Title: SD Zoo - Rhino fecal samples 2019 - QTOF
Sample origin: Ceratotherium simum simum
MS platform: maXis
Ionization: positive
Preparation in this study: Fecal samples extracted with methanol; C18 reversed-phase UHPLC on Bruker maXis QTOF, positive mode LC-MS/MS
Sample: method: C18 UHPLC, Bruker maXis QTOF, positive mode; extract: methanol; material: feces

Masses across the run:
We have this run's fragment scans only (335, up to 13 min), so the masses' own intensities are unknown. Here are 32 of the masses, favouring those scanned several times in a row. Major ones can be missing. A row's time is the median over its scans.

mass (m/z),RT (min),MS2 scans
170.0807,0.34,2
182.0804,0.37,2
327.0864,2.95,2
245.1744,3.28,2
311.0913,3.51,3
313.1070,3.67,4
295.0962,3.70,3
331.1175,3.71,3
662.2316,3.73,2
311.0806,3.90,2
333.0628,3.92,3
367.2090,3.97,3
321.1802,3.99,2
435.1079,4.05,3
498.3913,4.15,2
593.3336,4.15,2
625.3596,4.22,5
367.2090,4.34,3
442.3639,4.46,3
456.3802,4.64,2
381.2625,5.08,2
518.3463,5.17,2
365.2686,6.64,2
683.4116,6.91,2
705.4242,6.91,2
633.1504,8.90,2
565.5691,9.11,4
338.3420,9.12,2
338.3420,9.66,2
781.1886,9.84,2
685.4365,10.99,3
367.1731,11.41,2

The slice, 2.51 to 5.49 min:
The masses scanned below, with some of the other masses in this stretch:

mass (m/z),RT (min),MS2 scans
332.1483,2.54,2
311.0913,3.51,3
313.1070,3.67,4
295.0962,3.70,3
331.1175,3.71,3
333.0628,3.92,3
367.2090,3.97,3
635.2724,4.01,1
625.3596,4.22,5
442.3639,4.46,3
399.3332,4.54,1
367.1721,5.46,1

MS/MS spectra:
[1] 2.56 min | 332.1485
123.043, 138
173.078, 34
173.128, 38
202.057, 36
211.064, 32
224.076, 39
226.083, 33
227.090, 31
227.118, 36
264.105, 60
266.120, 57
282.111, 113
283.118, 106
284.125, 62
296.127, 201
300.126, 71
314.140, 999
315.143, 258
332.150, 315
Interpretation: C18H22NO5+; most likely C18H21NO5 as [M+H]+. No structure assigned.

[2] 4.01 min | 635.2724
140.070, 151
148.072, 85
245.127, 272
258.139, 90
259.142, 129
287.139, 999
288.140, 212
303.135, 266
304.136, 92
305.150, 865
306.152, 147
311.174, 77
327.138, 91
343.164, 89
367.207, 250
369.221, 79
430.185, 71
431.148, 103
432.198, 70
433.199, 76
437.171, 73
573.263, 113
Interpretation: C33H39N4O9+; most likely C33H38N4O9 as [M+H]+. No structure assigned. Estimated probability 0.72.
Assigned peaks: 140.070 C7H10NO2+; 245.127 C14H17N2O2+; 259.142 C15H19N2O2+; 303.135 C21H19O2+; 311.174 C19H23N2O2+; 431.148 C26H23O6+; 432.198 C23H30NO7+; 433.199 C27H29O5+

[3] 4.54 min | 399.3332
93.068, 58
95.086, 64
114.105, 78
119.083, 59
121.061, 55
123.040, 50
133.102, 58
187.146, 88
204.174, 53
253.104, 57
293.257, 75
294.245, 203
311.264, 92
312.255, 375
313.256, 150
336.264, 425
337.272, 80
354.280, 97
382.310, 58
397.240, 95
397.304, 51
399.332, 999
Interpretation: C21H43N4O3+; most likely C21H42N4O3 as [M+H]+. No structure assigned. Estimated probability 0.74.
Assigned peaks: 93.068 C7H9+; 95.086 C7H11+; 121.061 C3H9N2O3+; 187.146 C14H19+; 204.174 C14H22N+; 293.257 C18H33N2O+; 336.264 C19H34N3O2+; 399.332 C21H43N4O3+ precursor

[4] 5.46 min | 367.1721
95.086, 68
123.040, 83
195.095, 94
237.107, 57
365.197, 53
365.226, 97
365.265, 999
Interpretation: Tentative composition C17H28NaO7+. The call may need more than this one scan. Some main peaks are unassigned, so the spectrum may be mixed.

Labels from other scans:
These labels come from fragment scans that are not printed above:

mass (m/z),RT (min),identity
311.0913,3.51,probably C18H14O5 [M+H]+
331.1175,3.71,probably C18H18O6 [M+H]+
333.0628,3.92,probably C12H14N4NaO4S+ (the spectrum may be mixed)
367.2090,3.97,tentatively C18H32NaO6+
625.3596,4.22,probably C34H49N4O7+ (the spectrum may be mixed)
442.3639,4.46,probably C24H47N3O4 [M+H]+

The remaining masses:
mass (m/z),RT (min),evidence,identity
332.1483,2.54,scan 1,probably C18H21NO5 [M+H]+
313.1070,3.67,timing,probably [M+H-H2O]+ of the molecule that gives 331.1175 (C18H18O6)
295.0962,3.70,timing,probably [M+H-2H2O]+ of the molecule that gives 331.1175 (C18H18O6)
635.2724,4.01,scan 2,probably C33H38N4O9 [M+H]+
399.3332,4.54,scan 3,probably C21H42N4O3 [M+H]+
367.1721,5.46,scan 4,tentatively C17H28NaO7+ (the spectrum may be mixed)

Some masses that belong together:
- At 3.71 min, 3 masses probably come from one molecule, C18H18O6: 331.1175 [M+H]+, 313.1070 [M+H-H2O]+ and 295.0962 [M+H-2H2O]+.